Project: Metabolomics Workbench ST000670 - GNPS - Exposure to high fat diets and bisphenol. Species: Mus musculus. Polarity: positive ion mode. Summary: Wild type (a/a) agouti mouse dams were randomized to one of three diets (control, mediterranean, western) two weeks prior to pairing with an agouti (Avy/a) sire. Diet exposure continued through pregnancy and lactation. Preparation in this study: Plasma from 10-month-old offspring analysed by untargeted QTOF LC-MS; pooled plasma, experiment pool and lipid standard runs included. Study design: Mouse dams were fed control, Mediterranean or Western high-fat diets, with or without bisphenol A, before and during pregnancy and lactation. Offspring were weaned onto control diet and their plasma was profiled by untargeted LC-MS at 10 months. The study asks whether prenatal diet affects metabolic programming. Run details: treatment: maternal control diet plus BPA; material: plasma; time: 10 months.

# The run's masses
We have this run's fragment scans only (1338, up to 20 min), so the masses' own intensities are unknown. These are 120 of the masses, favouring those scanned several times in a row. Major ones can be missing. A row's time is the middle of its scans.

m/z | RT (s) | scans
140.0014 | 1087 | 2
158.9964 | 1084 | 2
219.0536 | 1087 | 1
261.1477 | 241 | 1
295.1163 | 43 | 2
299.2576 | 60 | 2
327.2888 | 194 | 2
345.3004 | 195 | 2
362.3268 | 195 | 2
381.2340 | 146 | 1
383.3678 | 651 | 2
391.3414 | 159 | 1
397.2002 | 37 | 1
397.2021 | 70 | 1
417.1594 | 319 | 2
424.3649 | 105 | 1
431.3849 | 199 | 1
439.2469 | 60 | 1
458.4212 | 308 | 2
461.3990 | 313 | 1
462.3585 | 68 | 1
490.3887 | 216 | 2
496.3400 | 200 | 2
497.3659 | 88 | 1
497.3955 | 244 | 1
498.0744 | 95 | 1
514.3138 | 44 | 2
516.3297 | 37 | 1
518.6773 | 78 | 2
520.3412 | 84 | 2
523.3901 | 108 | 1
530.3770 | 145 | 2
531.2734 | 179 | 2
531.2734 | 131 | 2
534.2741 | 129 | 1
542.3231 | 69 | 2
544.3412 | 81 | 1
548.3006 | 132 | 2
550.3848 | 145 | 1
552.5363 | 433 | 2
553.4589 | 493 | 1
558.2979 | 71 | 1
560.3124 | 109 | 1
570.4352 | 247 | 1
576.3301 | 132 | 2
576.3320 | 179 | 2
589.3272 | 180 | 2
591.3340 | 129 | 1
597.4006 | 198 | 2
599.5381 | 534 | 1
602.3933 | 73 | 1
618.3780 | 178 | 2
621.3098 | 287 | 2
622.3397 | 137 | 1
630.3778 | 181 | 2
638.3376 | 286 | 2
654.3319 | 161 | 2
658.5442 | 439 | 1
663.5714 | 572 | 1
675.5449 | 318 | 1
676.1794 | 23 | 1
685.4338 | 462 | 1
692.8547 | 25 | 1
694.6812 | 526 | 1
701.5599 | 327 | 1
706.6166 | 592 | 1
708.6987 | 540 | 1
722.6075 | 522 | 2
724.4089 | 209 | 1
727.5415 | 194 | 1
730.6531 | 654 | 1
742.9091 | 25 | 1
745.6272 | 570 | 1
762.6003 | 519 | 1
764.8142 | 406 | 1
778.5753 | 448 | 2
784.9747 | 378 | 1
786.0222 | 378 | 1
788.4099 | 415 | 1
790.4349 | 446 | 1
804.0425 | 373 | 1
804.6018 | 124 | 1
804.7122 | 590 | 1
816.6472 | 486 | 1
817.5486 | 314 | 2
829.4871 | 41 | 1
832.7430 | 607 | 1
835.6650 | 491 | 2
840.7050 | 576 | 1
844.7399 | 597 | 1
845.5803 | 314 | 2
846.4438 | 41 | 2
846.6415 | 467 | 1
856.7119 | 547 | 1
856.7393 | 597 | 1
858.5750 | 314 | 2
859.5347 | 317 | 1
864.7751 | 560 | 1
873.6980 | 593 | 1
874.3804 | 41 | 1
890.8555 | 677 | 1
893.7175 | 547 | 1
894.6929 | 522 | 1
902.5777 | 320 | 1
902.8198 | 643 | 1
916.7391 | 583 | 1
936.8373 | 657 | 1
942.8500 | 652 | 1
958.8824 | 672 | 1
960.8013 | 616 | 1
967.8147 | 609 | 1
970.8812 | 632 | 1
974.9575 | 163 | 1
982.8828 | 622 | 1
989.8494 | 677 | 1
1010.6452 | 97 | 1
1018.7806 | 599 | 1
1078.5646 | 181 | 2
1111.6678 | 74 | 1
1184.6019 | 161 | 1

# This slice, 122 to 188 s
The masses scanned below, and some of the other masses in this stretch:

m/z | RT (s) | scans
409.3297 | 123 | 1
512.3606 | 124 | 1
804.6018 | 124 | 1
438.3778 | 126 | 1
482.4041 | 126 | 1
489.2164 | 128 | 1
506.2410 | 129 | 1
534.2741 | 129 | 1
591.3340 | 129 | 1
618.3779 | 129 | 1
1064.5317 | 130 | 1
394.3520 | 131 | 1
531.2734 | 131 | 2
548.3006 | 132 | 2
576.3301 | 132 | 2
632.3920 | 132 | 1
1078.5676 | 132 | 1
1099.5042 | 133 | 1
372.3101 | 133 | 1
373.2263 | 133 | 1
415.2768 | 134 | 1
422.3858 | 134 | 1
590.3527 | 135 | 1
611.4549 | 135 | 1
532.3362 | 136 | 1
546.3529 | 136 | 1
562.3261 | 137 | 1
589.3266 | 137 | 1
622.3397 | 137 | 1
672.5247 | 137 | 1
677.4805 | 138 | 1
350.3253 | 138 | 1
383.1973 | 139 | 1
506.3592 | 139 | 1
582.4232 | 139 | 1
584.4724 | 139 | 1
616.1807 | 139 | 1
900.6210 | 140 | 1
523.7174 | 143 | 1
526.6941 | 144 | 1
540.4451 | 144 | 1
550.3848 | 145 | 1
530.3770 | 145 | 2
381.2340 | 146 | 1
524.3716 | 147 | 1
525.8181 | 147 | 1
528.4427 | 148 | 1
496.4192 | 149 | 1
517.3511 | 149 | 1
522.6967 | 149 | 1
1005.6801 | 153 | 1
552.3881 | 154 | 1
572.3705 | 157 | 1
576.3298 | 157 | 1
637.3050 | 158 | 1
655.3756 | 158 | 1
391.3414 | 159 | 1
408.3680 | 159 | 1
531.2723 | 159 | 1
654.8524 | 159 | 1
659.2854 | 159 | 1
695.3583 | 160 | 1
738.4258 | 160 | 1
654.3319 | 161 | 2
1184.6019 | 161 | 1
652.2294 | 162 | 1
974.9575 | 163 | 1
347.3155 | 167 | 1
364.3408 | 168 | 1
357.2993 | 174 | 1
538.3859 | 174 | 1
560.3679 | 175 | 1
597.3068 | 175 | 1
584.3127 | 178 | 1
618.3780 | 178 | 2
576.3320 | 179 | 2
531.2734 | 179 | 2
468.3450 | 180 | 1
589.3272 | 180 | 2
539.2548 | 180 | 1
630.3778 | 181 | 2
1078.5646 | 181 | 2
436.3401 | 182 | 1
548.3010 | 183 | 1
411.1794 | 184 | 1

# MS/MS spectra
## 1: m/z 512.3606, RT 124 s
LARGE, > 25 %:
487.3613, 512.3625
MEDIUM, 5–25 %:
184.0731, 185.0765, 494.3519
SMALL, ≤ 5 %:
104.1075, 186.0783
Mass differences fit H2O to 494.3519. Low-mass fragments fit 104.1075 C5H14NO+. No confident formula. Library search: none.

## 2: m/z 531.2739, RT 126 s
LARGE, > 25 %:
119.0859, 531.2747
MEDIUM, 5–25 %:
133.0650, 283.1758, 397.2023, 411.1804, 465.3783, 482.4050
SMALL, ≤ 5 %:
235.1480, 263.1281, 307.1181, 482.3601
Tentative composition C33H39O6+. Another ion of the same compound would help confirm this. Confidence 0.87.

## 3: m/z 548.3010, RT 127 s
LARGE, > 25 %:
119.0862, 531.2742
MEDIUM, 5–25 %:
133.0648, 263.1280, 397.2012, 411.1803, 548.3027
Mass differences fit NH3 to 531.2742. Fragments: 531.2742 C33H39O6+, 397.2012 C24H29O5+, 119.0862 C9H11+. C33H42NO6+; most likely C33H38O6 as [M+NH4]+. No structure assigned. Confidence 0.90.

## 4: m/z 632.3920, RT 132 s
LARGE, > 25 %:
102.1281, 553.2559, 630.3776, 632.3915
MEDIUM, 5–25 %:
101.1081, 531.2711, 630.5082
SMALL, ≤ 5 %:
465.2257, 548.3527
Low-mass fragments fit 102.1281 C6H16N+, 101.1081 C5H13N2+. No confident formula. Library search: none.

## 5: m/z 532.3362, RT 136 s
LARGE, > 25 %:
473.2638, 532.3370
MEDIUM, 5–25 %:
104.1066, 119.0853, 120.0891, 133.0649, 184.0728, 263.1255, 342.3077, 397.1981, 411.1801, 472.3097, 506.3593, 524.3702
Mass differences fit C3H9N to 473.2638. Low-mass fragments fit 119.0853 C9H11+, 104.1066 C5H14NO+. No confident formula. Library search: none.

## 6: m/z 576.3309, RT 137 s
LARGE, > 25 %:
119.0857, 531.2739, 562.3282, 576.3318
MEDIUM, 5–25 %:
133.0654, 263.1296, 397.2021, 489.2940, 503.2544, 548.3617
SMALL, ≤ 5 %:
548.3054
Mass differences fit C2H7N to 531.2739. Low-mass fragments fit 119.0857 C9H11+. No confident formula. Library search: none.

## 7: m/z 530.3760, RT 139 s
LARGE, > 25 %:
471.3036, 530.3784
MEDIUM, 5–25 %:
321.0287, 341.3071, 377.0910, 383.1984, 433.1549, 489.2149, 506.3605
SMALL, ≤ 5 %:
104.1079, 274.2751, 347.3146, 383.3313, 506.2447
Mass differences fit C3H9N to 471.3036. Low-mass fragments fit 104.1079 C5H14NO+. No confident formula. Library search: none.

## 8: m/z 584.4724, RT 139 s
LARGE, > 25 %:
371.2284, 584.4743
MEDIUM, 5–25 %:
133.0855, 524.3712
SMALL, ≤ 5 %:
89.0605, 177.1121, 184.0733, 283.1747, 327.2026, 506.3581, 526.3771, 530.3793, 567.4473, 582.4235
Mass differences fit NH3 to 567.4473. Tentatively CCCCCCCCCCCCCCOCCOCCOCCOCCOCCOCCOCCOCCO or a related isomer (C30H62O9, [M+NH4]+). Confidence 0.51.
Structure candidates for C30H62O9 [M+NH4]+, most likely first:
CCCCCCCCCCCCCCOCCOCCOCCOCCOCCOCCOCCOCCO 42%
CCCCCCCCCCCCC(C)OCCOCCOCCOCCOCCOCCOCCOCCO (in silico) 5%
something else 53%

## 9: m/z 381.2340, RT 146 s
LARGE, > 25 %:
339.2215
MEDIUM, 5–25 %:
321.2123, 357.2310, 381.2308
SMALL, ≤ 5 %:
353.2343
Mass differences fit C2H2O to 339.2215, C2H4O2 to 321.2123. No confident formula. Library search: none.

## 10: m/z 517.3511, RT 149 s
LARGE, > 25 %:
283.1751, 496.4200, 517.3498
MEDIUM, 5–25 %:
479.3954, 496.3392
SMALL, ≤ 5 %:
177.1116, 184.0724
Ion formula C26H54KO7+; adduct and structure open. Another ion of the same compound would help confirm this.

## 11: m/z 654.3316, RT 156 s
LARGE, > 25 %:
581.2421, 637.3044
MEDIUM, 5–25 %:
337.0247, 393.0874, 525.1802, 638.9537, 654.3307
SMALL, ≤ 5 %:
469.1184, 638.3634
Mass differences fit NH3 to 637.3044. [M+NH4]+ of C33H50O8P2; best candidate, uncertain: CC(C)(C)c1ccc(OP2(=O)OCC3(CO2)COP(=O)(Oc2ccc(C(C)(C)C)cc2C(C)(C)C)OC3)c(C(C)(C)C)c1. Confidence 0.63.
Structure candidates for C33H50O8P2 [M+NH4]+, most likely first:
CC(C)(C)c1ccc(OP2(=O)OCC3(CO2)COP(=O)(Oc2ccc(C(C)(C)C)cc2C(C)(C)C)OC3)c(C(C)(C)C)c1 63%
something else 37%

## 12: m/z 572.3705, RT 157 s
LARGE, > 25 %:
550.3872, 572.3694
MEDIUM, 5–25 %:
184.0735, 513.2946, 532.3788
Mass differences fit C3H9N to 513.2946. Ion formula C28H56NNaO7P+; adduct and structure open. Much of the strong signal is not assigned to this ion.

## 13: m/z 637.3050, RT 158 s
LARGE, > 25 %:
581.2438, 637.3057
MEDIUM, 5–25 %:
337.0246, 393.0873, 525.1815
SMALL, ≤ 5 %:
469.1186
Elutes with scan 11, and the two masses fit one molecule, C33H50O8P2, as [M+NH4]+ there and [M+H]+ here. So this ion is probably C33H51O8P2+.

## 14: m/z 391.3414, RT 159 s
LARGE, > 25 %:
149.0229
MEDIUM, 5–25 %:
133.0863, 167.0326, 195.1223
Ion formula C22H47O5+; adduct and structure open. This scan alone may not settle the call.

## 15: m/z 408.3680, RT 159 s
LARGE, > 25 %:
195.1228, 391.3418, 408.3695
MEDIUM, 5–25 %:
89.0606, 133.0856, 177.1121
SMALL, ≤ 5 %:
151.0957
Mass differences fit NH3 to 391.3418. Fragment formulas: 391.3418 C22H47O5+, 195.1228 C8H19O5+. Tentatively 2-[2-[2-(2-tetradecoxyethoxy)ethoxy]ethoxy]ethanol, CCCCCCCCCCCCCCOCCOCCOCCOCCO or a related isomer (C22H46O5, [M+NH4]+). Confidence 0.51. Likely class: Organooxygen compounds.

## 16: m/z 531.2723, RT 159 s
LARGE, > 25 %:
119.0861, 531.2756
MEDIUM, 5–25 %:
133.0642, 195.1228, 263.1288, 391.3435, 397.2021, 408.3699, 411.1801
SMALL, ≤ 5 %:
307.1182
Low-mass fragments fit 119.0861 C9H11+. Ranked ion formulas (unconfirmed): C26H44O9P+ 0.41. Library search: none.

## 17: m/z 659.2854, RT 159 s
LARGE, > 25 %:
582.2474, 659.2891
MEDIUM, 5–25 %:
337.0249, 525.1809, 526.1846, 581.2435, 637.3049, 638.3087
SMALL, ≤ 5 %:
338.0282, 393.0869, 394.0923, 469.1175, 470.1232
Appears at about the same time as scan 11, and together they fit one molecule, C33H50O8P2, as [M+NH4]+ there and [M+Na]+ here. The ion is then C33H50NaO8P2+.

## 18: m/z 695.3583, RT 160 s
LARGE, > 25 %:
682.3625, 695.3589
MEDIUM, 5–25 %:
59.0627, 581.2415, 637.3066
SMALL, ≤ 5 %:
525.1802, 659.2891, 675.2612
Tentative composition C35H57N2O8P2+. Another ion of the same compound would help confirm this.

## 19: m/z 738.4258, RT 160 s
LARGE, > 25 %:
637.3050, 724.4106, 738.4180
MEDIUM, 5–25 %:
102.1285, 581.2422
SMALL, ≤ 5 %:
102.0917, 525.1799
Low-mass fragments fit 102.1285 C6H16N+. Ranked ion formulas (unconfirmed): C35H64NO15+ 0.16. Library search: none.

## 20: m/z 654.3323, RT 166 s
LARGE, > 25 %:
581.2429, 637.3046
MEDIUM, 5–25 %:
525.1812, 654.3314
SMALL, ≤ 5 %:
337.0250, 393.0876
Mass differences fit NH3 to 637.3046. [M+NH4]+ of C33H50O8P2; best candidate, uncertain: CC(C)(C)c1ccc(OP2(=O)OCC3(CO2)COP(=O)(Oc2ccc(C(C)(C)C)cc2C(C)(C)C)OC3)c(C(C)(C)C)c1. Confidence 0.63.
Structure candidates for C33H50O8P2 [M+NH4]+, most likely first:
CC(C)(C)c1ccc(OP2(=O)OCC3(CO2)COP(=O)(Oc2ccc(C(C)(C)C)cc2C(C)(C)C)OC3)c(C(C)(C)C)c1 63%
something else 37%

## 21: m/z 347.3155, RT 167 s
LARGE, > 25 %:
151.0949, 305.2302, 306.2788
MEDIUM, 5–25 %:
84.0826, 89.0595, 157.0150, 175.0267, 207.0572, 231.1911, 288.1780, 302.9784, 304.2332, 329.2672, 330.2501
Tentative composition C20H43O4+. This scan alone may not settle the call.

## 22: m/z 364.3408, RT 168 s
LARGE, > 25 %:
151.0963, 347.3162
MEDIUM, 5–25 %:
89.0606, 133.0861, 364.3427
Fragments: 347.3162 C20H43O4+, 151.0963 C6H15O4+. [M+NH4]+ of C20H42O4; probably 2-[2-(2-tetradecoxyethoxy)ethoxy]ethanol, CCCCCCCCCCCCCCOCCOCCOCCO or a near isomer. Confidence 0.72. Likely class: Organooxygen compounds.

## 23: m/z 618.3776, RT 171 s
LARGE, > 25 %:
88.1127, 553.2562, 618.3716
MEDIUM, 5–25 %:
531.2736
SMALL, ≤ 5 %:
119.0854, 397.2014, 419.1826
Low-mass fragments fit 119.0854 C9H11+, 88.1127 C5H14N+. No confident formula. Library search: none.

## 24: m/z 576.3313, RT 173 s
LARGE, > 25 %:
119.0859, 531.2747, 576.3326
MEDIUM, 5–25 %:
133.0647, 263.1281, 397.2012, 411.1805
Mass differences fit C2H7N to 531.2747. Low-mass fragments fit 119.0859 C9H11+. Ranked ion formulas (unconfirmed): C28H51NO9P+ 0.34; C35H46NO6+ 0.10. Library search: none.

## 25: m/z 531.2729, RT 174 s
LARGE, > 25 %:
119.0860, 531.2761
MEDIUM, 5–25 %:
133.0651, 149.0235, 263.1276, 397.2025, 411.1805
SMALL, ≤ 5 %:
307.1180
Low-mass fragments fit 119.0860 C9H11+. Ranked ion formulas (unconfirmed): C26H44O9P+ 0.32. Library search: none.

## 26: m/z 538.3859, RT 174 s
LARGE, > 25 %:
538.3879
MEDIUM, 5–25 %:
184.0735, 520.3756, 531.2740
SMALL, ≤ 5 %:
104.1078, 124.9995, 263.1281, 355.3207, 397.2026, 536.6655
Fragments are those of a lysophosphatidylcholine. Mass fits LPC 19:0, C27H56NO7P, as [M+H]+.

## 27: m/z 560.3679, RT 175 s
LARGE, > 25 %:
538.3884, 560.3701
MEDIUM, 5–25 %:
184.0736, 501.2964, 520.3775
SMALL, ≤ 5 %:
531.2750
Comes out with scan 26, and the two masses fit one molecule, C27H56NO7P, as [M+H]+ there and [M+Na]+ here. That would make the ion C27H56NNaO7P+.

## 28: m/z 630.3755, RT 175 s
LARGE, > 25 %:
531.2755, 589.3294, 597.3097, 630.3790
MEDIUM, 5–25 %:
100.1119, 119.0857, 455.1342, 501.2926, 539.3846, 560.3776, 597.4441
Low-mass fragments fit 119.0857 C9H11+, 100.1119 C6H14N+. No confident formula. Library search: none.

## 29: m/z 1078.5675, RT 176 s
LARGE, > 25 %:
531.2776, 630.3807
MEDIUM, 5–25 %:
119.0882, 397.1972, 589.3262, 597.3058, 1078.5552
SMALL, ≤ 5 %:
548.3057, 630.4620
Tentative composition C66H80NO12+. Another ion of the same compound would help confirm this. Much of the strong signal is not assigned to this ion.

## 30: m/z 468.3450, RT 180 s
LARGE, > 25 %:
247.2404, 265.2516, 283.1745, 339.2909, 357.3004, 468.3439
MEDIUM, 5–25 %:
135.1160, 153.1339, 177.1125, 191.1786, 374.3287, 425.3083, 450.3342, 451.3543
Mass differences fit H2O to 450.3342. Ion formula C23H51NO6P+; adduct and structure open. This scan alone may not settle the call.

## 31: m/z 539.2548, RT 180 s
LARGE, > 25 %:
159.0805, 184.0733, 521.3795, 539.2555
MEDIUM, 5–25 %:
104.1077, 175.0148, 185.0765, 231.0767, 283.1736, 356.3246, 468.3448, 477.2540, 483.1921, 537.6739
Mass differences fit C4H8 to 483.1921. Low-mass fragments fit 104.1077 C5H14NO+. No confident formula. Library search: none.

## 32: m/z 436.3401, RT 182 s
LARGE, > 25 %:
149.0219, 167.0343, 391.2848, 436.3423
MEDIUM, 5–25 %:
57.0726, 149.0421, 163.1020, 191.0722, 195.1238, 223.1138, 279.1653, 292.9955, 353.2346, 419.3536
Tentative composition C26H46NO4+. This scan alone may not settle the call.

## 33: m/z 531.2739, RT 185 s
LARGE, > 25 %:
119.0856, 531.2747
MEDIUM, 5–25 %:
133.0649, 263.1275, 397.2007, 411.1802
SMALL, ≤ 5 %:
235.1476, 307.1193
Tentative composition C33H39O6+. Another ion of the same compound would help confirm this. Confidence 0.84.

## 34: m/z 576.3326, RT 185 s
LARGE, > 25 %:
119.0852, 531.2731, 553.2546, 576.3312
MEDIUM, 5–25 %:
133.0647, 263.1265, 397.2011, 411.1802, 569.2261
Mass differences fit C2H7N to 531.2731. Low-mass fragments fit 119.0852 C9H11+. No confident formula. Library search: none.

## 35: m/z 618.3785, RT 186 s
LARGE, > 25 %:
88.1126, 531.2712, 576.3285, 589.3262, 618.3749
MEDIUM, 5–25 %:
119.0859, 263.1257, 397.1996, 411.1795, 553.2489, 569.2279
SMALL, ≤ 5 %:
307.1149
Mass differences fit C3H6 to 576.3285. Low-mass fragments fit 119.0859 C9H11+, 88.1126 C5H14N+. No confident formula. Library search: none.

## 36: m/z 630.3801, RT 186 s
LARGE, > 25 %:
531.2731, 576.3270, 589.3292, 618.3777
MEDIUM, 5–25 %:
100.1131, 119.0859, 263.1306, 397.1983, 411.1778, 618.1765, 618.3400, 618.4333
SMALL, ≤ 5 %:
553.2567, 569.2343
Low-mass fragments fit 119.0859 C9H11+, 100.1131 C6H14N+. No confident formula. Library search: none.

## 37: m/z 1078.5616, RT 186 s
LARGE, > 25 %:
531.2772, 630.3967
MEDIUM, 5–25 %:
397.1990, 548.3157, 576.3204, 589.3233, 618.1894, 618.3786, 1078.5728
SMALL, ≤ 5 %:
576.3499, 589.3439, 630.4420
Tentative composition C66H80NO12+. Another ion of the same compound would help confirm this. Much of the strong signal is not assigned to this ion.

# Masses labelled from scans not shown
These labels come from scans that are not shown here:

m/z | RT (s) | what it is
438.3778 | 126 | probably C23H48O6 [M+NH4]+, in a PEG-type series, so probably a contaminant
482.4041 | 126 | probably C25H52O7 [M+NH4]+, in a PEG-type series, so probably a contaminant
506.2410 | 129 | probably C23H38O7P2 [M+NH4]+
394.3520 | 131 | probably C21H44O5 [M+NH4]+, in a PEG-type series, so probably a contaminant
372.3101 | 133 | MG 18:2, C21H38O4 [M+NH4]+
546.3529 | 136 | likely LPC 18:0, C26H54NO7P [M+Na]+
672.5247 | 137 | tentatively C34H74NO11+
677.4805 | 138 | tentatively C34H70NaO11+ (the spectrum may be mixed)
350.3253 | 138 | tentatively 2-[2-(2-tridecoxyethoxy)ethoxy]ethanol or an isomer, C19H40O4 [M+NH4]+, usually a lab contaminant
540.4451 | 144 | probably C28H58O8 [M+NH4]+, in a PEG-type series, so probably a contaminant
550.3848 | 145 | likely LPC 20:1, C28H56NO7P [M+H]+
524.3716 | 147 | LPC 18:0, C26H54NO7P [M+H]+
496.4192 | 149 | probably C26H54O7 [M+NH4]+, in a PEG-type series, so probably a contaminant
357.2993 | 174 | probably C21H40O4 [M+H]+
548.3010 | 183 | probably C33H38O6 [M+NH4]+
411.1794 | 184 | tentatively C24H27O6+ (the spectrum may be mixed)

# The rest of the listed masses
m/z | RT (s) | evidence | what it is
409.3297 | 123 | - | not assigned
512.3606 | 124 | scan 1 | not assigned
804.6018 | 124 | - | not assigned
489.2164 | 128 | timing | probably [M+H]+ of the molecule that gives 506.2410 (C23H38O7P2)
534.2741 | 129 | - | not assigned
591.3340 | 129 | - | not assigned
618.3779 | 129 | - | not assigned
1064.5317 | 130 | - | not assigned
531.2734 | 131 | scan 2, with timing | probably [M+H]+ of the molecule that gives 548.3006 (C33H38O6)
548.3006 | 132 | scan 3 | probably C33H38O6 [M+NH4]+
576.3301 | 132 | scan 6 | not assigned
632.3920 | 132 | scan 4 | not assigned
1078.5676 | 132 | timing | probably [2M+NH4]+ of the molecule that gives 548.3006 (C33H38O6)
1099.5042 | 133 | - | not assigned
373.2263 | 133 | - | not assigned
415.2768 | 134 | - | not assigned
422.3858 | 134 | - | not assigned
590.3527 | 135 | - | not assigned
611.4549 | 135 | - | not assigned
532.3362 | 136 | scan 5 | not assigned
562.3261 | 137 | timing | probably [M+K]+ of the molecule that gives 546.3529 (likely LPC 18:0)
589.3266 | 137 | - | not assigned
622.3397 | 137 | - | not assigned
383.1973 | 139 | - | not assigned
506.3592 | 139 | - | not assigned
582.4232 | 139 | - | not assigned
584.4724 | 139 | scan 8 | tentatively CCCCCCCCCCCCCCOCCOCCOCCOCCOCCOCCOCCOCCO or an isomer, C30H62O9 [M+NH4]+, usually a lab contaminant
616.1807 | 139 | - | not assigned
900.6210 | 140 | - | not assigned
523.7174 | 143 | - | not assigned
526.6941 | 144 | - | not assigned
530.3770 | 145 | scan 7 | not assigned
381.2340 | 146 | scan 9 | not assigned
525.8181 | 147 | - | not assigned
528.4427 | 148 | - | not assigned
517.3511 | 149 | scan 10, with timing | probably [M+K]+ of the molecule that gives 496.4192 (C26H54O7), in a PEG-type series, so probably a contaminant
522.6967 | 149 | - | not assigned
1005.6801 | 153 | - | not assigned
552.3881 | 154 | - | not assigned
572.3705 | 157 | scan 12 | probably C28H56NNaO7P+ (the spectrum may be mixed)
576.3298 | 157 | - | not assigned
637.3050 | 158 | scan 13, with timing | probably [M+H]+ of the molecule that gives 654.3319 (C33H50O8P2), usually a lab contaminant
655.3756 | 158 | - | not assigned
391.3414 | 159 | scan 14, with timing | probably [M+H]+ of the molecule that gives 408.3680 (C22H46O5), usually a lab contaminant
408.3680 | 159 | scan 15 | tentatively 2-[2-[2-(2-tetradecoxyethoxy)ethoxy]ethoxy]ethanol or an isomer, C22H46O5 [M+NH4]+, usually a lab contaminant
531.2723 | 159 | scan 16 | not assigned
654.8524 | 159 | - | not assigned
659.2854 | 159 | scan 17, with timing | probably [M+Na]+ of the molecule that gives 654.3319 (C33H50O8P2), usually a lab contaminant
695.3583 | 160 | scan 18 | tentatively C35H57N2O8P2+
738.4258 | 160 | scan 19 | not assigned
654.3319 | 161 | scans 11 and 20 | tentatively CC(C)(C)c1ccc(OP2(=O)OCC3(CO2)COP(=O)(Oc2ccc(C(C)(C)C)cc2C(C)(C)C)OC3)c(C(C)(C)C)c1, C33H50O8P2 [M+NH4]+, usually a lab contaminant
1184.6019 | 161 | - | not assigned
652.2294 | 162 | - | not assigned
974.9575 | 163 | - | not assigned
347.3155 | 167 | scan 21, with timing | probably [M+H]+ of the molecule that gives 364.3408 (likely 2-[2-(2-tetradecoxyethoxy)ethoxy]ethanol or an isomer), usually a lab contaminant
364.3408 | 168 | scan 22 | likely 2-[2-(2-tetradecoxyethoxy)ethoxy]ethanol or an isomer, C20H42O4 [M+NH4]+, usually a lab contaminant
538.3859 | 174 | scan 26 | LPC 19:0, C27H56NO7P [M+H]+
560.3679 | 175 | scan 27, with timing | probably [M+Na]+ of the molecule that gives 538.3859 (LPC 19:0)
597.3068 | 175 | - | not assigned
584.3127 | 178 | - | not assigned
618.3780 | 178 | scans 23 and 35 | not assigned
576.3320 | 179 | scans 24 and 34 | not assigned
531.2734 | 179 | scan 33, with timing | probably [M+H]+ of the molecule that gives 548.3010 (C33H38O6)
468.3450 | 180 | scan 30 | probably C23H51NO6P+
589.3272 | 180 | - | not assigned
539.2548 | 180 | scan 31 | not assigned
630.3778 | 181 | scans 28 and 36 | not assigned
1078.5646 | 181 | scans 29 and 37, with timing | probably [2M+NH4]+ of the molecule that gives 548.3010 (C33H38O6)
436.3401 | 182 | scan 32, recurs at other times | tentatively C26H46NO4+ (perhaps background, or a peak's tail)

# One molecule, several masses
- At 129 s, 2 masses probably come from one molecule, C23H38O7P2: 506.2410 [M+NH4]+ and 489.2164 [M+H]+.
- At 132 s, 3 masses probably come from one molecule, C33H38O6: 548.3006 [M+NH4]+, 531.2734 [M+H]+ and 1078.5676 [2M+NH4]+.
- At 136 s, 2 masses probably come from one molecule, likely LPC 18:0 (C26H54NO7P): 546.3529 [M+Na]+ and 562.3261 [M+K]+.
- At 149 s, 2 masses probably come from one molecule, C26H54O7, in a PEG-type series, so probably a contaminant: 496.4192 [M+NH4]+ and 517.3511 [M+K]+.
- At 159 s, 2 masses probably come from one molecule, tentatively 2-[2-[2-(2-tetradecoxyethoxy)ethoxy]ethoxy]ethanol or an isomer (C22H46O5), usually a lab contaminant: 408.3680 [M+NH4]+ and 391.3414 [M+H]+.
- At 161 s, 3 masses probably come from one molecule, tentatively CC(C)(C)c1ccc(OP2(=O)OCC3(CO2)COP(=O)(Oc2ccc(C(C)(C)C)cc2C(C)(C)C)OC3)c(C(C)(C)C)c1 (C33H50O8P2), usually a lab contaminant: 654.3319 [M+NH4]+, 637.3050 [M+H]+ and 659.2854 [M+Na]+.
- At 168 s, 2 masses probably come from one molecule, likely 2-[2-(2-tetradecoxyethoxy)ethoxy]ethanol or an isomer (C20H42O4), usually a lab contaminant: 364.3408 [M+NH4]+ and 347.3155 [M+H]+.
- At 174 s, 2 masses probably come from one molecule, LPC 19:0 (C27H56NO7P): 538.3859 [M+H]+ and 560.3679 [M+Na]+.
- At 183 s, 3 masses probably come from one molecule, C33H38O6: 548.3010 [M+NH4]+, 531.2734 [M+H]+ and 1078.5646 [2M+NH4]+.